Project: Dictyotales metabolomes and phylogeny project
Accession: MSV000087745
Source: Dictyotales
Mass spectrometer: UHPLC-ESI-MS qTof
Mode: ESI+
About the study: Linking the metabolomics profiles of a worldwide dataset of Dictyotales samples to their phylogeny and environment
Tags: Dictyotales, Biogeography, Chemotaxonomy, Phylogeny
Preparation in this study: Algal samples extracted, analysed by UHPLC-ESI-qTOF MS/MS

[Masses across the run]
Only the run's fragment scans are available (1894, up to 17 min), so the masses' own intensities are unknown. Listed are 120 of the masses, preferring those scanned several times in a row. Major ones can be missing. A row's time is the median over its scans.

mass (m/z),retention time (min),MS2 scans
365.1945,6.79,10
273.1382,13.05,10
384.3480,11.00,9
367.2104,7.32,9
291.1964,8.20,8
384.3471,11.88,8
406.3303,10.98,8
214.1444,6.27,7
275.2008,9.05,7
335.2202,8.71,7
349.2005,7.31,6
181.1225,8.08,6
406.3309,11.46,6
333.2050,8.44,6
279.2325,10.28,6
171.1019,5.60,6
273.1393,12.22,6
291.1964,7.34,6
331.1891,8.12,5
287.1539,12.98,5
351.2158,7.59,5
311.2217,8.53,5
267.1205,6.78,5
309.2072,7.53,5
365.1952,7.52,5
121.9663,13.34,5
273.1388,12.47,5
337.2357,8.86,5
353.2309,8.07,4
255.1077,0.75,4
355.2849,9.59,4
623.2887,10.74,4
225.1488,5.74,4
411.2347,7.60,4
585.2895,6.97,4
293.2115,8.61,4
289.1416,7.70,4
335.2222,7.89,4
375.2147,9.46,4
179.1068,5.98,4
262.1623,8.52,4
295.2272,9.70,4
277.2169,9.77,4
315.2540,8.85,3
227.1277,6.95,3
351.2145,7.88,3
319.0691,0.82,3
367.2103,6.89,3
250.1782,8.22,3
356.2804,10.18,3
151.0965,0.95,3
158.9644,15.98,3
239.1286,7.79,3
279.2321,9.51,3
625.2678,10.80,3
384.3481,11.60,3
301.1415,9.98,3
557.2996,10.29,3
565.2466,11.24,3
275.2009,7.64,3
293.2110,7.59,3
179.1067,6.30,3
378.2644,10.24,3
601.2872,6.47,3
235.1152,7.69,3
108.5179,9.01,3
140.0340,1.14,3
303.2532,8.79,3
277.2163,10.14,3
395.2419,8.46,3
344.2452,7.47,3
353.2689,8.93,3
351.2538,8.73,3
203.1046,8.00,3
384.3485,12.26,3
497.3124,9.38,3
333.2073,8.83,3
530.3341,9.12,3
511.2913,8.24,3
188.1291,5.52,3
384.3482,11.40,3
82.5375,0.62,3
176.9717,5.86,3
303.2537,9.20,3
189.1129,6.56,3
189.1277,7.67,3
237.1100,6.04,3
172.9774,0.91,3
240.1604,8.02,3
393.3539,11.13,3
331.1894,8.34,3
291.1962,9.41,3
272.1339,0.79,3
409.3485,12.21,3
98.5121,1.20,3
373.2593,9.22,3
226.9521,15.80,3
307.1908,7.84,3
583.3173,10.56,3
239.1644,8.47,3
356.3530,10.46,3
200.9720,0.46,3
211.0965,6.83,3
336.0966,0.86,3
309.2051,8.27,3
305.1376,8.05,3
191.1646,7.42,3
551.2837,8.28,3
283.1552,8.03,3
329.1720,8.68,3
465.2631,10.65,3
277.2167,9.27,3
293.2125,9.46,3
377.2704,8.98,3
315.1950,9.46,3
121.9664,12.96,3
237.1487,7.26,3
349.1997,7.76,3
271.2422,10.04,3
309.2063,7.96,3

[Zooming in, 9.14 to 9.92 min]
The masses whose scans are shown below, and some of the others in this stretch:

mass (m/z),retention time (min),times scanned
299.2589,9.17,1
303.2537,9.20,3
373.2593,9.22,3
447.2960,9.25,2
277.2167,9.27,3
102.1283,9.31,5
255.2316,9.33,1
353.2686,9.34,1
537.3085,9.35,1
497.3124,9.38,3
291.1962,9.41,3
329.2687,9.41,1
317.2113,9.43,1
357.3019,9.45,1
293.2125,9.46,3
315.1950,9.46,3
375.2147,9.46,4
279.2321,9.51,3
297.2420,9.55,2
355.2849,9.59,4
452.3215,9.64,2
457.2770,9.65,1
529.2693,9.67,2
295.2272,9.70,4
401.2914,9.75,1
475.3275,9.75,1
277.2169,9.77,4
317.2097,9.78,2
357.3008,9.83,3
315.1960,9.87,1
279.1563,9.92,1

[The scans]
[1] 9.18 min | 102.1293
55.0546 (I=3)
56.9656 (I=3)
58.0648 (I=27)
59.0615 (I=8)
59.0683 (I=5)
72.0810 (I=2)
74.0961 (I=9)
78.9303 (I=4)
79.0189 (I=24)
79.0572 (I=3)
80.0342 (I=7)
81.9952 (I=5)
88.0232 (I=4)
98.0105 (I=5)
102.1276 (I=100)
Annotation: Small ions: 74.0961 C4H12N+, 72.0810 C4H10N+, 58.0648 C3H8N+.

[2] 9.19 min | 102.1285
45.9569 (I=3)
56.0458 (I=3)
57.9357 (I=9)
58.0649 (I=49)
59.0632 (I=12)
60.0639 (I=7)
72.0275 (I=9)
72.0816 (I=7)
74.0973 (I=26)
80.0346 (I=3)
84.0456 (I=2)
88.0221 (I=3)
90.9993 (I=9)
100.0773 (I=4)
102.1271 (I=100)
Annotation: Neutral losses: C2H4 to 74.0973. Small ions: 58.0649 C3H8N+.

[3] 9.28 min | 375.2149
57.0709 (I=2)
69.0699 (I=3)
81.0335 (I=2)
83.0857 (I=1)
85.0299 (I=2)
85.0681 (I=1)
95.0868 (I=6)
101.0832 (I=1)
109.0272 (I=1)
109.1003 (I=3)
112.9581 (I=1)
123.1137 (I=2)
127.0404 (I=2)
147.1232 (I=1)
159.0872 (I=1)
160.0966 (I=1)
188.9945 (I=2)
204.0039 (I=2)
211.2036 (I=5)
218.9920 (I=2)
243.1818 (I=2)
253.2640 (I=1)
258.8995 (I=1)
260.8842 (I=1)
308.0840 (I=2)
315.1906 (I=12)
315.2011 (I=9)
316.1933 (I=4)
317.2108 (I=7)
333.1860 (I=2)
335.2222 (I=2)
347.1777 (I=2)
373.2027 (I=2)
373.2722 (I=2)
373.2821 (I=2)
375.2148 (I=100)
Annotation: Best ion formula, uncertain: C20H32NaO5+. This scan alone may not settle the call.

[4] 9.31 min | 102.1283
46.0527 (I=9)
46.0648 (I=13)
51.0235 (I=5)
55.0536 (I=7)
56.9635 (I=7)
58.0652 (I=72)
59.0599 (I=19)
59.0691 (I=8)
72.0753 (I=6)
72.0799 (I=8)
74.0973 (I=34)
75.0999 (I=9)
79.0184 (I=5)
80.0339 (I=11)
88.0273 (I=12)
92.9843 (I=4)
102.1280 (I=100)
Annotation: Neutral losses: C2H4 to 74.0973, C4H8 to 46.0648. Small ions: 58.0652 C3H8N+, 46.0648 C2H8N+.

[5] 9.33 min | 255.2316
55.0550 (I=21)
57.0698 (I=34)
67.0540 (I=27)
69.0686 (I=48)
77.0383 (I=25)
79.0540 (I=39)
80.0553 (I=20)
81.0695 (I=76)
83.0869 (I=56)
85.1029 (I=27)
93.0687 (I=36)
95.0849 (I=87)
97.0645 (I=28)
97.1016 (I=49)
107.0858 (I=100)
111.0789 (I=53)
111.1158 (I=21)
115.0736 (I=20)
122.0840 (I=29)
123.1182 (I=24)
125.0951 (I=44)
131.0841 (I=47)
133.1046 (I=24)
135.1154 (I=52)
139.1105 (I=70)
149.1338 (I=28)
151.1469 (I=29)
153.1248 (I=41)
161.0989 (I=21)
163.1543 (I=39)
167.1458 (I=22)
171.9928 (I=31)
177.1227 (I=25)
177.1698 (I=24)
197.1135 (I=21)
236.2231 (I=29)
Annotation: The ion is C16H31O2+.

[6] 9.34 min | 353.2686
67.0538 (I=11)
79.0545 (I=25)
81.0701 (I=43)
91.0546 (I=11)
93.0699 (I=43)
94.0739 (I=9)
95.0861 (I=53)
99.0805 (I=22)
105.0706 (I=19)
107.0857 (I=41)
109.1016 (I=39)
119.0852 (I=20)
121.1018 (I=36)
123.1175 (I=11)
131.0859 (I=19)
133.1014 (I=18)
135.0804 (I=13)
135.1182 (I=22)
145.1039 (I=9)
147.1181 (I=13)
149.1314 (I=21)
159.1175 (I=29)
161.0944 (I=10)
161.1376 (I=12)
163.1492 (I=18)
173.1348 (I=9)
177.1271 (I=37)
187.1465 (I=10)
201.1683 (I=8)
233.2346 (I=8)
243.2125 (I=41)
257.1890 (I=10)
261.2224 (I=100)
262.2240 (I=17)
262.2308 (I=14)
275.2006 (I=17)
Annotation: The ion is C21H37O4+. Likely class: Fatty Acyls.
Annotated peaks:
  67.0538: C5H7+
  79.0545: C6H7+
  81.0701: C6H9+
  91.0546: C7H7+
  93.0699: C7H9+
  95.0861: C7H11+
  99.0805: C6H11O+
  105.0706: C8H9+
  107.0857: C8H11+
  109.1016: C8H13+
  119.0852: C9H11+
  121.1018: C9H13+
  123.1175: C9H15+
  131.0859: C10H11+
  133.1014: C10H13+
  135.0804: C9H11O+
  159.1175: C12H15+
  163.1492: C12H19+
  177.1271: C12H17O+
  261.2224: C18H29O+
  275.2006: C18H27O2+

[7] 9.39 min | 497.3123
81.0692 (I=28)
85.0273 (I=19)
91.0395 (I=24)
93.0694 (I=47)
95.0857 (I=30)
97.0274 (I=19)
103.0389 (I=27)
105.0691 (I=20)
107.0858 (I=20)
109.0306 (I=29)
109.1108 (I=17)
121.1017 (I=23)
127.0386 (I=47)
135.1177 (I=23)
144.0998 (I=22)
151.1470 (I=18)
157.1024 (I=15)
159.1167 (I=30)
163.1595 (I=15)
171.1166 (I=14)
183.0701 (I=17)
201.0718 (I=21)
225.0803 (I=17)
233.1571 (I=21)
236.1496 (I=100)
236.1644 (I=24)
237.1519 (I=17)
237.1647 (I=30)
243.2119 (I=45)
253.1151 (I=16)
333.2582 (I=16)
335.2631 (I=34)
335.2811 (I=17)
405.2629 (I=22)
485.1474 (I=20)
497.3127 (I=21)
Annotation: Small ions: 171.1166 C13H15+, 159.1167 C12H15+, 121.1017 C9H13+, 107.0858 C8H11+, 103.0389 C4H7O3+, 95.0857 C7H11+, 93.0694 C7H9+, 91.0395 C3H7O3+.

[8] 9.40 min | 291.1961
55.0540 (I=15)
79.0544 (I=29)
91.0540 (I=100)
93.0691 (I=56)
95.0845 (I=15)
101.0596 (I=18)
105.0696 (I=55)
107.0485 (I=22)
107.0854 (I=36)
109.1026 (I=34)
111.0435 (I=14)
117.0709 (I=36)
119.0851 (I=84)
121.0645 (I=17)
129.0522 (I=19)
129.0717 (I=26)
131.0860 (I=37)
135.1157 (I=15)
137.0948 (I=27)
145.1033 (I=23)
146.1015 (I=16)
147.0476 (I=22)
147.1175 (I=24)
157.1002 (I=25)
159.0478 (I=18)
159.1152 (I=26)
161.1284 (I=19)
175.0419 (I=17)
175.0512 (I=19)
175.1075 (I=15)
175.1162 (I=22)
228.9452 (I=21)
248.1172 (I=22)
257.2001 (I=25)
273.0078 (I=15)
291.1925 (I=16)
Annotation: The ion is C18H27O3+.
Annotated peaks:
  55.0540: C4H7+
  79.0544: C6H7+
  91.0540: C7H7+
  93.0691: C7H9+
  101.0596: C5H9O2+
  105.0696: C8H9+
  107.0485: C7H7O+
  107.0854: C8H11+
  111.0435: C6H7O2+
  117.0709: C9H9+
  119.0851: C9H11+
  121.0645: C8H9O+
  131.0860: C10H11+
  147.1175: C11H15+
  291.1925: C18H27O3+ precursor

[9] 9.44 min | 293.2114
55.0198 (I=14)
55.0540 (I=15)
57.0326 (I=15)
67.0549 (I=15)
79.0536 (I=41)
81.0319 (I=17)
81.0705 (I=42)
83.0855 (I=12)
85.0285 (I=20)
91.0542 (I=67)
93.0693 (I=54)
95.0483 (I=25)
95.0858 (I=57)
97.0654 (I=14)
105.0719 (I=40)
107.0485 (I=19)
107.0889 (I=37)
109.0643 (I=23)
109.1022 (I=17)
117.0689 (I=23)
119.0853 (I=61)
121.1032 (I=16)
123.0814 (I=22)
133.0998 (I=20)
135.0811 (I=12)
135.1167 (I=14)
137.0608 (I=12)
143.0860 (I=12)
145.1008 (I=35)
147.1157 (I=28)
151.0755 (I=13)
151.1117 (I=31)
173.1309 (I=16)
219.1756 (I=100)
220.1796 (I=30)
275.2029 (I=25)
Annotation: The ion is C18H29O3+.
Annotated peaks:
  55.0540: C4H7+
  57.0326: C3H5O+
  67.0549: C5H7+
  79.0536: C6H7+
  81.0705: C6H9+
  83.0855: C6H11+
  85.0285: C4H5O2+
  91.0542: C7H7+
  93.0693: C7H9+
  95.0483: C6H7O+
  95.0858: C7H11+
  97.0654: C6H9O+
  107.0485: C7H7O+
  109.0643: C7H9O+
  109.1022: C8H13+
  119.0853: C9H11+
  123.0814: C8H11O+
  135.0811: C9H11O+
  135.1167: C10H15+
  137.0608: C8H9O2+
  143.0860: C11H11+
  145.1008: C11H13+
  151.0755: C9H11O2+
  151.1117: C10H15O+

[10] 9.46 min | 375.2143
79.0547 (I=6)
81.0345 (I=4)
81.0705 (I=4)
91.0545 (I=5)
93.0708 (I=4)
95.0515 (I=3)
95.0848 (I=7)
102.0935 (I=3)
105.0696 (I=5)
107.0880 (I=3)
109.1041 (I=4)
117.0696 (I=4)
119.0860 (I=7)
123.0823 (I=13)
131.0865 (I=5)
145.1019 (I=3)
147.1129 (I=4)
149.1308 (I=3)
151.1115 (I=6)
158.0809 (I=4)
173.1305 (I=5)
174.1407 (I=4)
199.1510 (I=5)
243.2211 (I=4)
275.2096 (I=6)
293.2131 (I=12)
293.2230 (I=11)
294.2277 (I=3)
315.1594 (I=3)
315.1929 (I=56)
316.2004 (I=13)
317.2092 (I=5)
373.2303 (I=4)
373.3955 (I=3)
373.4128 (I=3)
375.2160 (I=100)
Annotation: Ion C20H32NaO5+, likely [M+Na]+ of C20H32O5; structure open.
Annotated peaks:
  79.0547: C6H7+
  81.0345: C5H5O+
  81.0705: C6H9+
  91.0545: C7H7+
  93.0708: C7H9+
  95.0848: C7H11+
  105.0696: C8H9+
  117.0696: C9H9+
  119.0860: C9H11+
  131.0865: C10H11+
  145.1019: C11H13+
  151.1115: C10H15O+
  315.1929: C18H28NaO3+
  316.2004: C18H29NaO3+•
  317.2092: C18H30NaO3+
  375.2160: C20H32NaO5+ precursor

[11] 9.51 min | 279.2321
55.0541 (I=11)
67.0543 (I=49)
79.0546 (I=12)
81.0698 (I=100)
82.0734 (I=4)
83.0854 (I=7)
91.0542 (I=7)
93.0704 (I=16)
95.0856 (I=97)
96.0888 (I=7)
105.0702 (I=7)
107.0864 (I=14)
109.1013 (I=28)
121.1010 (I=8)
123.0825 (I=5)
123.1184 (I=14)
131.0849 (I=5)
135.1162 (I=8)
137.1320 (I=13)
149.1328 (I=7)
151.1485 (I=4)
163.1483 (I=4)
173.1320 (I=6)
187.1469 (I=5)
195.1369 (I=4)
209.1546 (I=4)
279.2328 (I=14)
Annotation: The ion is C18H31O2+. Likely class: Fatty Acyls.
Annotated peaks:
  55.0541: C4H7+
  67.0543: C5H7+
  79.0546: C6H7+
  81.0698: C6H9+
  83.0854: C6H11+
  91.0542: C7H7+
  93.0704: C7H9+
  95.0856: C7H11+
  105.0702: C8H9+
  107.0864: C8H11+
  109.1013: C8H13+
  121.1010: C9H13+
  131.0849: C10H11+
  135.1162: C10H15+
  137.1320: C10H17+
  149.1328: C11H17+
  151.1485: C11H19+
  163.1483: C12H19+
  209.1546: C13H21O2+
  279.2328: C18H31O2+ precursor

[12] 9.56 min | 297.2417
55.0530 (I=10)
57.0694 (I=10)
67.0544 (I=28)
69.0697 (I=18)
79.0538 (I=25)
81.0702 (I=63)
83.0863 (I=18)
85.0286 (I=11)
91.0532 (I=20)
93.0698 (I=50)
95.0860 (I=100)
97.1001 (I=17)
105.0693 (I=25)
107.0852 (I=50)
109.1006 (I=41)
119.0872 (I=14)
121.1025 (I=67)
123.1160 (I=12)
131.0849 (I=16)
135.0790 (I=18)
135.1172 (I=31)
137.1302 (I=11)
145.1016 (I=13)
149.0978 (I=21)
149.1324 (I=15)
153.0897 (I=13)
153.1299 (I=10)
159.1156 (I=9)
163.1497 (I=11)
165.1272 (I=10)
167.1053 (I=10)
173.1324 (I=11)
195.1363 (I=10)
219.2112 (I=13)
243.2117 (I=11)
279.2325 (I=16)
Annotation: Tentatively the lipid FA 18:1;O2 (C18H34O4, [M+H-H2O]+).
Annotated peaks:
  57.0694: C4H9+
  67.0544: C5H7+
  69.0697: C5H9+
  79.0538: C6H7+
  81.0702: C6H9+
  83.0863: C6H11+
  85.0286: C4H5O2+
  93.0698: C7H9+
  95.0860: C7H11+
  105.0693: C8H9+
  107.0852: C8H11+
  109.1006: C8H13+
  123.1160: C9H15+
  131.0849: C10H11+
  135.1172: C10H15+
  145.1016: C11H13+
  149.1324: C11H17+
  165.1272: C11H17O+
  219.2112: C16H27+
  243.2117: C18H27+
  279.2325: C18H31O2+

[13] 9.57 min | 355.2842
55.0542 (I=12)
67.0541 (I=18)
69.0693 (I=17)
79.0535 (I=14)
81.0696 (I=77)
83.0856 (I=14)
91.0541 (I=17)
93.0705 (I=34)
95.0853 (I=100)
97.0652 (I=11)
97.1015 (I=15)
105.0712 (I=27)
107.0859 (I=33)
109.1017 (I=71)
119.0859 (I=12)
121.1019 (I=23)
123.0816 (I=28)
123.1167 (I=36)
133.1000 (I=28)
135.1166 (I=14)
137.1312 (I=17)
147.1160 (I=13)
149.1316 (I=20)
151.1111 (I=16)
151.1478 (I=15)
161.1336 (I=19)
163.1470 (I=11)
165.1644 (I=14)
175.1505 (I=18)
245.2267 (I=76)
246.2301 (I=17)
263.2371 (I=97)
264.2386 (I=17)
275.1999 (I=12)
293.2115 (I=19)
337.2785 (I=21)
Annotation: The ion is C21H39O4+.
Annotated peaks:
  55.0542: C4H7+
  67.0541: C5H7+
  69.0693: C5H9+
  79.0535: C6H7+
  81.0696: C6H9+
  83.0856: C6H11+
  91.0541: C7H7+
  93.0705: C7H9+
  95.0853: C7H11+
  97.0652: C6H9O+
  97.1015: C7H13+
  107.0859: C8H11+
  109.1017: C8H13+
  119.0859: C9H11+
  121.1019: C9H13+
  123.0816: C8H11O+
  123.1167: C9H15+
  135.1166: C10H15+
  151.1111: C10H15O+
  151.1478: C11H19+
  161.1336: C12H17+
  165.1644: C12H21+
  245.2267: C18H29+
  263.2371: C18H31O+
  275.1999: C18H27O2+
  293.2115: C18H29O3+

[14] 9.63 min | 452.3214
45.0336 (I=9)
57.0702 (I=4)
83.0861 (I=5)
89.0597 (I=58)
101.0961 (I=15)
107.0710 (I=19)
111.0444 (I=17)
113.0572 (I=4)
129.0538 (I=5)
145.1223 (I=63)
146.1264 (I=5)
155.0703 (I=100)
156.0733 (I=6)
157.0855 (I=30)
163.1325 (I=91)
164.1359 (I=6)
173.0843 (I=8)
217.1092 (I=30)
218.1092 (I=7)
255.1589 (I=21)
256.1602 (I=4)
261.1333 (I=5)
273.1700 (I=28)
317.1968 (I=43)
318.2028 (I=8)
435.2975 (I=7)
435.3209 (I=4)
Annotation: The ion is C22H46NO8+.
Annotated peaks:
  45.0336: C2H5O+
  57.0702: C4H9+
  83.0861: C6H11+
  89.0597: C4H9O2+
  101.0961: C6H13O+
  107.0710: C4H11O3+
  111.0444: C6H7O2+
  129.0538: C6H9O3+
  145.1223: C8H17O2+
  155.0703: C8H11O3+
  157.0855: C8H13O3+
  163.1325: C8H19O3+
  217.1092: C13H15NO2+•
  435.2975: C22H43O8+

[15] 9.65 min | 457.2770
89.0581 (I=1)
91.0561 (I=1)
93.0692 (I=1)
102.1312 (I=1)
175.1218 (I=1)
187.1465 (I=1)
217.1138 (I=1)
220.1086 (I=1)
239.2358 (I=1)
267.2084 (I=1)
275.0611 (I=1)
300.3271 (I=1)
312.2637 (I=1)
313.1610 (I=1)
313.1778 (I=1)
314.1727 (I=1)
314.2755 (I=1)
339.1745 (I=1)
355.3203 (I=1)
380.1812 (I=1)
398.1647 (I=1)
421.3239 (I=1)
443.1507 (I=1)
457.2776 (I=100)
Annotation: The ion is C22H42NaO8+. This ion alone may not settle the call.

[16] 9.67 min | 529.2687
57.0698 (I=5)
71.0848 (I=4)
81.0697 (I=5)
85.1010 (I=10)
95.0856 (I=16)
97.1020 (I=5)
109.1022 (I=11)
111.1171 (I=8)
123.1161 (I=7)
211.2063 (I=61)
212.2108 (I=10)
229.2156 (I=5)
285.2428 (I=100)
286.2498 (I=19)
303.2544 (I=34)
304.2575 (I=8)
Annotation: Tentatively the lipid SQMG 14:0 (C23H44O11S, [M+H]+).
Annotated peaks:
  57.0698: C4H9+
  71.0848: C5H11+
  81.0697: C6H9+
  85.1010: C6H13+
  95.0856: C7H11+
  97.1020: C7H13+
  109.1022: C8H13+
  111.1171: C8H15+
  123.1161: C9H15+
  211.2063: C14H27O+
  229.2156: C14H29O2+
  285.2428: C17H33O3+
  303.2544: C17H35O4+

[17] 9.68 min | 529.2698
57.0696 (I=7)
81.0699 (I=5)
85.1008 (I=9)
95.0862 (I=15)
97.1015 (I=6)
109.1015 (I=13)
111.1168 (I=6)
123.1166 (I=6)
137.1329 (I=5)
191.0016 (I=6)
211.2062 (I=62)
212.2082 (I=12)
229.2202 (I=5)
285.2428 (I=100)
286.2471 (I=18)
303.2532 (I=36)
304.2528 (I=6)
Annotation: Tentatively the lipid SQMG 14:0 (C23H44O11S, [M+H]+).
Annotated peaks:
  57.0696: C4H9+
  81.0699: C6H9+
  85.1008: C6H13+
  95.0862: C7H11+
  97.1015: C7H13+
  109.1015: C8H13+
  111.1168: C8H15+
  123.1166: C9H15+
  137.1329: C10H17+
  191.0016: C6H7O5S+
  211.2062: C14H27O+
  285.2428: C17H33O3+
  303.2532: C17H35O4+

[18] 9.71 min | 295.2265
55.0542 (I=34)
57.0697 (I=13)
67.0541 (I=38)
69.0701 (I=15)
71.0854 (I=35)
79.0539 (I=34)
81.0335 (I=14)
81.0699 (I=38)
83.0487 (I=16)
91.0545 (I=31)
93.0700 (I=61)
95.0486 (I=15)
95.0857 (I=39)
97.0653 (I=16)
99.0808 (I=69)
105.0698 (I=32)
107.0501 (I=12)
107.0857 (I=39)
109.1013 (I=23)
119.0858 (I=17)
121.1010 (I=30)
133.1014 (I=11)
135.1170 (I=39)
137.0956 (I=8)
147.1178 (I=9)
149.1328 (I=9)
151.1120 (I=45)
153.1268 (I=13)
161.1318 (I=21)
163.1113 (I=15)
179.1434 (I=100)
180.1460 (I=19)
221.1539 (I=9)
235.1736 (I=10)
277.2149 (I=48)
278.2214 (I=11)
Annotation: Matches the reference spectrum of FA 18:3;O: C18H30O3, ion [M+H]+. Class: fatty acid.
Annotated peaks:
  55.0542: C4H7+
  57.0697: C4H9+
  67.0541: C5H7+
  69.0701: C5H9+
  71.0854: C5H11+
  79.0539: C6H7+
  81.0335: C5H5O+
  81.0699: C6H9+
  83.0487: C5H7O+
  91.0545: C7H7+
  93.0700: C7H9+
  95.0486: C6H7O+
  95.0857: C7H11+
  97.0653: C6H9O+
  99.0808: C6H11O+
  105.0698: C8H9+
  107.0501: C7H7O+
  107.0857: C8H11+
  109.1013: C8H13+
  119.0858: C9H11+
  121.1010: C9H13+
  133.1014: C10H13+
  135.1170: C10H15+
  137.0956: C9H13O+
  147.1178: C11H15+
  149.1328: C11H17+
  151.1120: C10H15O+
  153.1268: C10H17O+
  161.1318: C12H17+
  163.1113: C11H15O+
  179.1434: C12H19O+

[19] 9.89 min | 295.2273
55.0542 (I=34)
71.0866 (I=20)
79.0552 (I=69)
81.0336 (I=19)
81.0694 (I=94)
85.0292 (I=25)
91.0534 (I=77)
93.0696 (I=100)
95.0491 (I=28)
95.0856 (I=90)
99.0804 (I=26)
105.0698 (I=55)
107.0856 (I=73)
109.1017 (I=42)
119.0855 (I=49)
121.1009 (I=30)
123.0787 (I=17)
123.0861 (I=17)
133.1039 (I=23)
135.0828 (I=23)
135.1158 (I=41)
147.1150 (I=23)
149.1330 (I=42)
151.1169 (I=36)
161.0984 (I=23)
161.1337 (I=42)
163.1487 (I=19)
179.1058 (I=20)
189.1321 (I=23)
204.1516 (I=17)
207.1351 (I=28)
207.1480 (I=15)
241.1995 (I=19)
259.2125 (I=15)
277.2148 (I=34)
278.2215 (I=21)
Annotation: The ion is C18H31O3+.
Annotated peaks:
  55.0542: C4H7+
  79.0552: C6H7+
  81.0336: C5H5O+
  81.0694: C6H9+
  85.0292: C4H5O2+
  91.0534: C7H7+
  93.0696: C7H9+
  95.0491: C6H7O+
  95.0856: C7H11+
  99.0804: C6H11O+
  105.0698: C8H9+
  107.0856: C8H11+
  109.1017: C8H13+
  119.0855: C9H11+
  121.1009: C9H13+
  149.1330: C11H17+
  161.1337: C12H17+
  163.1487: C12H19+
  204.1516: C14H20O+•

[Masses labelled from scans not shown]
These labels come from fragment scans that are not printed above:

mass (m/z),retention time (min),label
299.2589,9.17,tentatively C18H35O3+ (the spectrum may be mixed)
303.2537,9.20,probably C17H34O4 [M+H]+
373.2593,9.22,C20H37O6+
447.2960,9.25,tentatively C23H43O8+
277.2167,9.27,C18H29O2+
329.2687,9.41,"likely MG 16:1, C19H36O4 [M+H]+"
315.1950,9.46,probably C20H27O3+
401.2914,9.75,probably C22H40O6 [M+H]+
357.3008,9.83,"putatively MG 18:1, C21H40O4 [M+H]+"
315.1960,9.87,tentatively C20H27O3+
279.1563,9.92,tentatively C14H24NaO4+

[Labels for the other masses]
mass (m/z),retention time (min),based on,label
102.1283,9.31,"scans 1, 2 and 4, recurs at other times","unassigned (perhaps background, or a peak's tail)"
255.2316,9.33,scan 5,probably C16H31O2+
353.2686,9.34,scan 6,C21H37O4+
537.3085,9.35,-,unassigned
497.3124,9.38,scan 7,unassigned
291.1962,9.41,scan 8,C18H27O3+
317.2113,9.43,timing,probably [M+H-2H2O]+ of the molecule that gives 375.2147 (C20H32O5)
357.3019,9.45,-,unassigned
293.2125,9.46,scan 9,C18H29O3+
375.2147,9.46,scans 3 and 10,probably C20H32O5 [M+Na]+
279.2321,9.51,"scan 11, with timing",probably [M+H-2H2O]+ of the molecule that gives 297.2420 (tentatively FA 18:1;O2)
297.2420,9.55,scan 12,"tentatively FA 18:1;O2, C18H34O4 [M+H-H2O]+"
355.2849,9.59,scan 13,C21H39O4+
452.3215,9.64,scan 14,C22H46NO8+
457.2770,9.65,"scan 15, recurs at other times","probably C22H42NaO8+ (perhaps background, or a peak's tail)"
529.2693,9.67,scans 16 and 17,"tentatively SQMG 14:0, C23H44O11S [M+H]+"
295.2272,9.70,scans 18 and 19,"putatively FA 18:3;O, C18H30O3 [M+H]+"
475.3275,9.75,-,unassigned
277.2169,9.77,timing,probably [M+H-H2O]+ of the molecule that gives 295.2272 (putatively FA 18:3;O)
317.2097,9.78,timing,probably [M+Na]+ of the molecule that gives 295.2272 (putatively FA 18:3;O)

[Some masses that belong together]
- At 9.46 min, 2 masses probably come from one molecule, C20H32O5: 375.2147 [M+Na]+ and 317.2113 [M+H-2H2O]+.
- At 9.55 min, 2 masses probably come from one molecule, tentatively FA 18:1;O2 (C18H34O4): 297.2420 [M+H-H2O]+ and 279.2321 [M+H-2H2O]+.
- At 9.70 min, 3 masses probably come from one molecule, putatively FA 18:3;O (C18H30O3): 295.2272 [M+H]+, 317.2097 [M+Na]+ and 277.2169 [M+H-H2O]+.